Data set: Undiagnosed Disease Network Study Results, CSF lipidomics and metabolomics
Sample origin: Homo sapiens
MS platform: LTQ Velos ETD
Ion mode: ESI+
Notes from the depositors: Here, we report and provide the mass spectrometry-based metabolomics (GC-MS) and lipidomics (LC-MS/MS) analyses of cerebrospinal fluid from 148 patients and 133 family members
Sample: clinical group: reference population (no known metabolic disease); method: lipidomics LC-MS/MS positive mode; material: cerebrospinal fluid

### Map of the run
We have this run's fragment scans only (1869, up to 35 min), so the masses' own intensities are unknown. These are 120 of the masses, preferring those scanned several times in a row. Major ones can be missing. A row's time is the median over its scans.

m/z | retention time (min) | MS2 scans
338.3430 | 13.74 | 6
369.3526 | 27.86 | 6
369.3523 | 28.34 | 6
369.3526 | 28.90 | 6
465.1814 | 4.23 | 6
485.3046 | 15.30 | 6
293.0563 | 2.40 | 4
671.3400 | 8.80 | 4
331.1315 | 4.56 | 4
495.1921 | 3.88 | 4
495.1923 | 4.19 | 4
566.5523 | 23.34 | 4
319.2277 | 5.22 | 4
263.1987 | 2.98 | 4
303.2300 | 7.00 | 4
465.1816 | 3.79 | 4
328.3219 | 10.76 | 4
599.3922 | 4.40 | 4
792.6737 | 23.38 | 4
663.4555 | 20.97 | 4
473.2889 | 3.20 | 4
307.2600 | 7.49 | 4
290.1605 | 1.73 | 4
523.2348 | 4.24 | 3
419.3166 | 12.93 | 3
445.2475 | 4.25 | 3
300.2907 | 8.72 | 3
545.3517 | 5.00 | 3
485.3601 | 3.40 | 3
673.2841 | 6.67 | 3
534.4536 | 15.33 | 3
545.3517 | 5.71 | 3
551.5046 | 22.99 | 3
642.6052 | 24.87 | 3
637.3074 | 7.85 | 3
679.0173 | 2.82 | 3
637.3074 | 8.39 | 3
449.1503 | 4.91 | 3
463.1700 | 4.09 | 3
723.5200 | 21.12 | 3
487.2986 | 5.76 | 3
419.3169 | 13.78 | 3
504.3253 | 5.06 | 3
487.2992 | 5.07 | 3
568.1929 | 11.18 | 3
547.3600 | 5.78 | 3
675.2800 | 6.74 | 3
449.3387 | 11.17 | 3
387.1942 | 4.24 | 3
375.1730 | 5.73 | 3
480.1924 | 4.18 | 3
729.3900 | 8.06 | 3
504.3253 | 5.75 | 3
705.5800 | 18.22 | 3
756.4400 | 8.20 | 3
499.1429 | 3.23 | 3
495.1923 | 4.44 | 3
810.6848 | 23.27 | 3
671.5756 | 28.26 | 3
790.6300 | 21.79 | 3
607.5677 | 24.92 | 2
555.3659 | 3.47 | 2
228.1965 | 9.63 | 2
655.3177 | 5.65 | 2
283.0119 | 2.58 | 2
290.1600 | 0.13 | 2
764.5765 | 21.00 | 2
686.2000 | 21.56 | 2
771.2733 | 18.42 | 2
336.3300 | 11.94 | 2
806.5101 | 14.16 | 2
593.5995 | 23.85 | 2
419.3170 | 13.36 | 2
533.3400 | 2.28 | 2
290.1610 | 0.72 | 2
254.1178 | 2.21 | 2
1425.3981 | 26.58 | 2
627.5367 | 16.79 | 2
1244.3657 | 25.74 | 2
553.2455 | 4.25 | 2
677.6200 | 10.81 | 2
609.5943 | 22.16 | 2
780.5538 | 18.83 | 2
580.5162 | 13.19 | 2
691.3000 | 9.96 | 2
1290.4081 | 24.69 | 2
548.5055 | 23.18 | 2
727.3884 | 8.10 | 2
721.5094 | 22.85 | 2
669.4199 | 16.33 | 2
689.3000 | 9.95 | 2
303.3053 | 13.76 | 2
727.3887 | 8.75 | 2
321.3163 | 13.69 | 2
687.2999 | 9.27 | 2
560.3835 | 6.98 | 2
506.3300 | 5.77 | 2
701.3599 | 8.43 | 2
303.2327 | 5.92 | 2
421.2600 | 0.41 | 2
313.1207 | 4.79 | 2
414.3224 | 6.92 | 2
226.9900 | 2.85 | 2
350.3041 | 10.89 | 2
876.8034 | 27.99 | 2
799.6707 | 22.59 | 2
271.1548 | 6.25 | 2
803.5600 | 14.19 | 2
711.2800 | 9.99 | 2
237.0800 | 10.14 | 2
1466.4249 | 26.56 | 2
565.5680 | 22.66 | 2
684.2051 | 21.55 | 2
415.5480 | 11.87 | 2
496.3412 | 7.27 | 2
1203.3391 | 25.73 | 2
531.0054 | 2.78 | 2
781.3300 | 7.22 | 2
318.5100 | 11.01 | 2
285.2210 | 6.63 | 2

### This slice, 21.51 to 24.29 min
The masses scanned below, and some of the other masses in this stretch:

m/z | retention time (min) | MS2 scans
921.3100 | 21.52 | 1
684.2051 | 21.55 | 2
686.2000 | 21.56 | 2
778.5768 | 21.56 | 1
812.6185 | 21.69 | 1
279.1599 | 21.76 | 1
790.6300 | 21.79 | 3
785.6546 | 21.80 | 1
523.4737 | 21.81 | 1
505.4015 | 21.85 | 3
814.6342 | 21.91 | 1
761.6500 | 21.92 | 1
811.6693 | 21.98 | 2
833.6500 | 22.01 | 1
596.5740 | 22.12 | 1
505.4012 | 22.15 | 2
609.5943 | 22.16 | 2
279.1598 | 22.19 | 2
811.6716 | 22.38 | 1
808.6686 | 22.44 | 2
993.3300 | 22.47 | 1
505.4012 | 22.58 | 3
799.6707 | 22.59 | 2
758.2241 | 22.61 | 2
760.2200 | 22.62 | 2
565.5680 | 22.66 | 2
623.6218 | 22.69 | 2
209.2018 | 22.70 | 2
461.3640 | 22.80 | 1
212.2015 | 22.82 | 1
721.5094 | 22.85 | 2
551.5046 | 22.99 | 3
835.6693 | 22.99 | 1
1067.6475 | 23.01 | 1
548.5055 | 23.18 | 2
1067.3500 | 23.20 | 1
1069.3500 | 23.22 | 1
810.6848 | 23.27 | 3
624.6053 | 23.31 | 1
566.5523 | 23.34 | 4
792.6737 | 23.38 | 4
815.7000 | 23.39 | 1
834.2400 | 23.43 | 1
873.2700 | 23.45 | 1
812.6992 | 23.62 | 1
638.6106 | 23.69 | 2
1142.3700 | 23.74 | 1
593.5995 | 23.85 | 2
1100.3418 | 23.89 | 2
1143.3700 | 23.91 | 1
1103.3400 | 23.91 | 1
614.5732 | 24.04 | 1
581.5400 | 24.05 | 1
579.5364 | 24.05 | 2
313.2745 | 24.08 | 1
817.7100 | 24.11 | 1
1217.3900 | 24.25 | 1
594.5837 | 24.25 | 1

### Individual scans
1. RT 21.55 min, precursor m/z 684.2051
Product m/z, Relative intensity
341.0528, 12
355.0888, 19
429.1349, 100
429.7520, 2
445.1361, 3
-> Likely siloxane background ion. This scan alone may not settle the call.

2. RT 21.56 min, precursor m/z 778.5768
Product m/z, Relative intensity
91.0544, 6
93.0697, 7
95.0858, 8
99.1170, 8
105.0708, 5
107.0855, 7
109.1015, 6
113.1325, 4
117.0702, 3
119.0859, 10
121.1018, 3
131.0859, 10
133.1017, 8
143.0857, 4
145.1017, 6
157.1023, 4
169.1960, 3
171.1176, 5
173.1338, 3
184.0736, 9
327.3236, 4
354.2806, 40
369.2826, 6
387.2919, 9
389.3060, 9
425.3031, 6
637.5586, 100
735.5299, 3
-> Fragments: 637.5586 C43H73O3+, 354.2806 C24H36NO+. The ion is C45H81NO7P+.

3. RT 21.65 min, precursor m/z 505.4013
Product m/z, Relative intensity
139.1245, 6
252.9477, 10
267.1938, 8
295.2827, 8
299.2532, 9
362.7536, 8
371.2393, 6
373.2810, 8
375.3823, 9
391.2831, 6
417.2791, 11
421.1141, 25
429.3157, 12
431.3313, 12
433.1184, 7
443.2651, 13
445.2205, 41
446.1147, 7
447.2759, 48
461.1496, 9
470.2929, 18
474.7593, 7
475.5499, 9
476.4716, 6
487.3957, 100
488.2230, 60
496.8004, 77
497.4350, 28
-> Ion formula probably C30H53N2O4+. This scan alone may not settle the call.

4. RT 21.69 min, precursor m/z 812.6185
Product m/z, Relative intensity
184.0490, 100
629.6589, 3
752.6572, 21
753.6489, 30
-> The ion is C46H87NO8P+. This scan alone may not settle the call.

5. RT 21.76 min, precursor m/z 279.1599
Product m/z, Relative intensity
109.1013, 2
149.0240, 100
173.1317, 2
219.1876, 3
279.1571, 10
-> [M+H]+ of C16H22O4; a weak lead is Dibutyl phthalate, CCCCOC(=O)c1ccccc1C(=O)OCCCC or something close to it.

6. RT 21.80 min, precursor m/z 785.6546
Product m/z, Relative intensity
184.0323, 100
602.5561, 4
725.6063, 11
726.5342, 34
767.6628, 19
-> Ion C45H90N2O6P+, likely [M+H]+ of C45H89N2O6P; structure open.

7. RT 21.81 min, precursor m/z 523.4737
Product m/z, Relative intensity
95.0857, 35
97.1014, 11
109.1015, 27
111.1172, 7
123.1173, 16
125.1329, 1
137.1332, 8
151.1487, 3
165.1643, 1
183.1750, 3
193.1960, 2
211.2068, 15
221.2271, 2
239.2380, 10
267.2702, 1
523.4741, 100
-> Assigned ions: 123.1173 C9H15+, 109.1015 C8H13+, 95.0857 C7H11+. The ion is C33H63O4+.

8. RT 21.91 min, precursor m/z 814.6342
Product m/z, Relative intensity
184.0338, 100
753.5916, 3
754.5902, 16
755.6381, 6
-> Ion formula probably C46H89NO8P+. This scan alone may not settle the call.

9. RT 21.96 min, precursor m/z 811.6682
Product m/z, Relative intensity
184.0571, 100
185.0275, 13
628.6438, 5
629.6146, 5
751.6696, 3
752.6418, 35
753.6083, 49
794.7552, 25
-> Ion formula probably C47H92N2O6P+. This scan alone may not settle the call. Some main peaks are unassigned, so the spectrum may be mixed.

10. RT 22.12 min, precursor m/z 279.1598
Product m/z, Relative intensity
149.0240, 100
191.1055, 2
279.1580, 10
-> [M+H]+ of C16H22O4; a weak lead is Dibutyl phthalate, CCCCOC(=O)c1ccccc1C(=O)OCCCC or something close to it. Class: Benzene and substituted derivatives.

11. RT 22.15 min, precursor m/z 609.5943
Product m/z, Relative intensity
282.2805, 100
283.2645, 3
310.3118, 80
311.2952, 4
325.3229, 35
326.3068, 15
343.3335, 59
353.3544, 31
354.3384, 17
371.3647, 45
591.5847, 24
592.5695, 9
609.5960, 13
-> Assigned product ions: 343.3335 C20H43N2O2+, 310.3118 C20H40NO+, 282.2805 C18H36NO+. Ion C38H77N2O3+, likely [M+H]+ of C38H76N2O3; structure open. Class: Fatty Acyls.

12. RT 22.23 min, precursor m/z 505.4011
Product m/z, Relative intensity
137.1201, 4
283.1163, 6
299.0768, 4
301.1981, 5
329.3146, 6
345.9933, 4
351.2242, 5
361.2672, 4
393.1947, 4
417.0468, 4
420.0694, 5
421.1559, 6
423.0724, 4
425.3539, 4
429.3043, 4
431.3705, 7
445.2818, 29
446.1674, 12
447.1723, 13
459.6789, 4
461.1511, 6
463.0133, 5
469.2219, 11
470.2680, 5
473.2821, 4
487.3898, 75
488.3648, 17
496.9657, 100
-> Neutral losses: H2O to 487.3898. Ion formula probably C30H53N2O4+. This scan alone may not settle the call.

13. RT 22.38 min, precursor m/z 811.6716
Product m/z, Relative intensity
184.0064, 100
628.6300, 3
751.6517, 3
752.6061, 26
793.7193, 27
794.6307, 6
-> Ion formula probably C47H92N2O6P+. This scan alone may not settle the call.

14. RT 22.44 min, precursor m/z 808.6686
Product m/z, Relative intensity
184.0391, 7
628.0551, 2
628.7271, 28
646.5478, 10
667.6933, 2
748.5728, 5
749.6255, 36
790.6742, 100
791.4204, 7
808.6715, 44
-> Ion formula probably C48H90NO8+. This scan alone may not settle the call. Some main peaks are unassigned, so the spectrum may be mixed.

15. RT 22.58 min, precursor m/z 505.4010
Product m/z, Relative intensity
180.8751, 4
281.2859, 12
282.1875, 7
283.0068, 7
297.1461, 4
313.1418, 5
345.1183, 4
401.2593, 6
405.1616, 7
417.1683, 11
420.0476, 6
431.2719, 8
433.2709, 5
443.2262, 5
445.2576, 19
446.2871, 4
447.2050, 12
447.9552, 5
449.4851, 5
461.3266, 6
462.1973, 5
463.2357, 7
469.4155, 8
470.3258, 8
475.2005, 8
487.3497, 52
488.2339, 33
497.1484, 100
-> Ion formula probably C30H53N2O4+. This scan alone may not settle the call.

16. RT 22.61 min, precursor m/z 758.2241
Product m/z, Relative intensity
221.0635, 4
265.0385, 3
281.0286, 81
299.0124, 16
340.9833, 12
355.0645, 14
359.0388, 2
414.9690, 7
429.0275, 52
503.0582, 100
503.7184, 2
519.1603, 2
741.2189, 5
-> Likely siloxane background ion. This scan alone may not settle the call.

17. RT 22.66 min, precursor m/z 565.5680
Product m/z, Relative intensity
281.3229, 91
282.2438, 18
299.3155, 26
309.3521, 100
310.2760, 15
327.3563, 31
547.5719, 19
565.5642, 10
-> The ion is C36H73N2O2+. This scan alone may not settle the call.

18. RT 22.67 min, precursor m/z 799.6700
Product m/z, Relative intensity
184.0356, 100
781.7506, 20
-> The ion is C46H92N2O6P+. This scan alone may not settle the call.

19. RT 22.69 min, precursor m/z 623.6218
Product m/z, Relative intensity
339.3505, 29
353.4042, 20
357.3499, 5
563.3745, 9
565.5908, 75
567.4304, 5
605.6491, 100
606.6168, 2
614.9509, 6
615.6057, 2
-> Likely inorganic or metal-containing ion. This scan alone may not settle the call.

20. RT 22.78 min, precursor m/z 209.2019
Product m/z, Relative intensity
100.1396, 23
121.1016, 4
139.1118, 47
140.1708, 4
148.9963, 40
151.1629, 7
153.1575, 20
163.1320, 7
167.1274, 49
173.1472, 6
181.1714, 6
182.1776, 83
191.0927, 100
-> The ion is C13H25N2+. This scan alone may not settle the call.

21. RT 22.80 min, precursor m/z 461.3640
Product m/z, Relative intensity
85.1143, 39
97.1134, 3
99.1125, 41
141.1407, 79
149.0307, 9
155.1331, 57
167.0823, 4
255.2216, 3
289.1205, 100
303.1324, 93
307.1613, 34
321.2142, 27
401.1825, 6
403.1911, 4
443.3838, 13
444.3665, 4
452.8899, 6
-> Ion formula probably C29H49O4+. This scan alone may not settle the call. Some main peaks are unassigned, so the spectrum may be mixed.

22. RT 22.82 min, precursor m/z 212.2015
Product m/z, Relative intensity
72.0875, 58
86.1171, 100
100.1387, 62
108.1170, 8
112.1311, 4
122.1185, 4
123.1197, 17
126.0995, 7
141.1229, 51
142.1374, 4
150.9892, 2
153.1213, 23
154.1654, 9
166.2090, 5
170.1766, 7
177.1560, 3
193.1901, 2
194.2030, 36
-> Ion formula probably C13H26NO+. This scan alone may not settle the call. Some main peaks are unassigned, so the spectrum may be mixed.

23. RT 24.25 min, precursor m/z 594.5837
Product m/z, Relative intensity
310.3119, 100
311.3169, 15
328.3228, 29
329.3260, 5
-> Peaks explained: 328.3228 C20H42NO2+, 310.3119 C20H40NO+. Ion C38H76NO3+, likely [M+H]+ of C38H75NO3; structure open. Class: Fatty Acyls.
Ranked candidates for C38H75NO3 [M+H]+: 0.18 2-(octadecanoylamino)ethyl octadecanoate, CCCCCCCCCCCCCCCCCC(=O)NCCOC(=O)CCCCCCCCCCCCCCCCC; 0.03 N-(2-hydroxyethyl)-N-octadecanoyloctadecanamide, CCCCCCCCCCCCCCCCCC(=O)N(CCO)C(=O)CCCCCCCCCCCCCCCCC; 0.79 other

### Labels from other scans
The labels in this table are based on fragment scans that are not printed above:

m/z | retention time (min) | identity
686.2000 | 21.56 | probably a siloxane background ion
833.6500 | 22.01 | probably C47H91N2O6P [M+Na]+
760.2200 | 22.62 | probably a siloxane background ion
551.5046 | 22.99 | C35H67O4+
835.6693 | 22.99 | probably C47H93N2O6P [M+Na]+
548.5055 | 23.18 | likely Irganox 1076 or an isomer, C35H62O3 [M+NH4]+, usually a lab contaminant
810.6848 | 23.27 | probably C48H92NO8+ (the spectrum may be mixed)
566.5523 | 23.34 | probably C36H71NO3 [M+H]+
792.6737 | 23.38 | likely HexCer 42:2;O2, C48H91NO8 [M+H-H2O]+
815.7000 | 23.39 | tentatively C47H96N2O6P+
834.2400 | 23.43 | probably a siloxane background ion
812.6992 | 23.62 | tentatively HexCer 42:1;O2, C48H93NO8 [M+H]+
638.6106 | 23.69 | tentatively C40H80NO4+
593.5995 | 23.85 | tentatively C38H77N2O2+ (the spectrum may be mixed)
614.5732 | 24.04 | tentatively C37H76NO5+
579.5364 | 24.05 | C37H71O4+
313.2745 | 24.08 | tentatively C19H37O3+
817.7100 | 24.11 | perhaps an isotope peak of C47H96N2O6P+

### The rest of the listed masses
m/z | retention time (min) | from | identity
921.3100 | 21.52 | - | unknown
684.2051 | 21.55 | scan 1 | probably a siloxane background ion
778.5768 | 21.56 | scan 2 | C45H81NO7P+
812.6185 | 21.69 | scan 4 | probably C46H87NO8P+
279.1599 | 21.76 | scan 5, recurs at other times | tentatively Dibutyl phthalate or an isomer, C16H22O4 [M+H]+, usually a lab contaminant (perhaps background, or a peak's tail)
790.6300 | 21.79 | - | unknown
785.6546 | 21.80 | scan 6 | probably C45H89N2O6P [M+H]+
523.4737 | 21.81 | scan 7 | C33H63O4+
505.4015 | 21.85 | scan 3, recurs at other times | tentatively C30H53N2O4+ (perhaps background, or a peak's tail)
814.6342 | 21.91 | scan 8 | tentatively C46H89NO8P+
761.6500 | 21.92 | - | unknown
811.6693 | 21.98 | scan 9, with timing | probably [M+H]+ of the molecule that gives 833.6500 (C47H91N2O6P)
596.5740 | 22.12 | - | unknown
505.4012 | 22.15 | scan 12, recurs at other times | tentatively C30H53N2O4+ (perhaps background, or a peak's tail)
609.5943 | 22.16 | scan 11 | probably C38H76N2O3 [M+H]+
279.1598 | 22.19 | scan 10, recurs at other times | tentatively Dibutyl phthalate or an isomer, C16H22O4 [M+H]+, usually a lab contaminant (perhaps background, or a peak's tail)
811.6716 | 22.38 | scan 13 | tentatively C47H92N2O6P+
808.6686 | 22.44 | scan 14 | tentatively C48H90NO8+ (the spectrum may be mixed)
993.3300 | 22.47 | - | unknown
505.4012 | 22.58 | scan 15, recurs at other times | tentatively C30H53N2O4+ (perhaps background, or a peak's tail)
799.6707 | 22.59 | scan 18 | probably C46H92N2O6P+
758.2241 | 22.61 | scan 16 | probably a siloxane background ion
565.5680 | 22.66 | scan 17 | probably C36H73N2O2+
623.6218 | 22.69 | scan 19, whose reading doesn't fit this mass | unknown
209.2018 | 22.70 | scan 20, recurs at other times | probably C13H25N2+ (perhaps background, or a peak's tail)
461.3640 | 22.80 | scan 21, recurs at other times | tentatively C29H49O4+ (the spectrum may be mixed) (perhaps background, or a peak's tail)
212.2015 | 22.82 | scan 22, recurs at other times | tentatively C13H26NO+ (the spectrum may be mixed) (perhaps background, or a peak's tail)
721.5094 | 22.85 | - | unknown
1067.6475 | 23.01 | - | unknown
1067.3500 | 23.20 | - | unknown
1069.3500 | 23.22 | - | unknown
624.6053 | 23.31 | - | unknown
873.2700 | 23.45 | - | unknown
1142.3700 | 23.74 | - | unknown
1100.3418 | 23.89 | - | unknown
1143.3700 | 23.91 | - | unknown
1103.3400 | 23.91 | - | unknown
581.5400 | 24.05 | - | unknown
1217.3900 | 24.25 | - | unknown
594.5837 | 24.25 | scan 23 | probably C38H75NO3 [M+H]+

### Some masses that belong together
- At 22.01 min, 2 masses probably come from one molecule, C47H91N2O6P: 833.6500 [M+Na]+ and 811.6693 [M+H]+.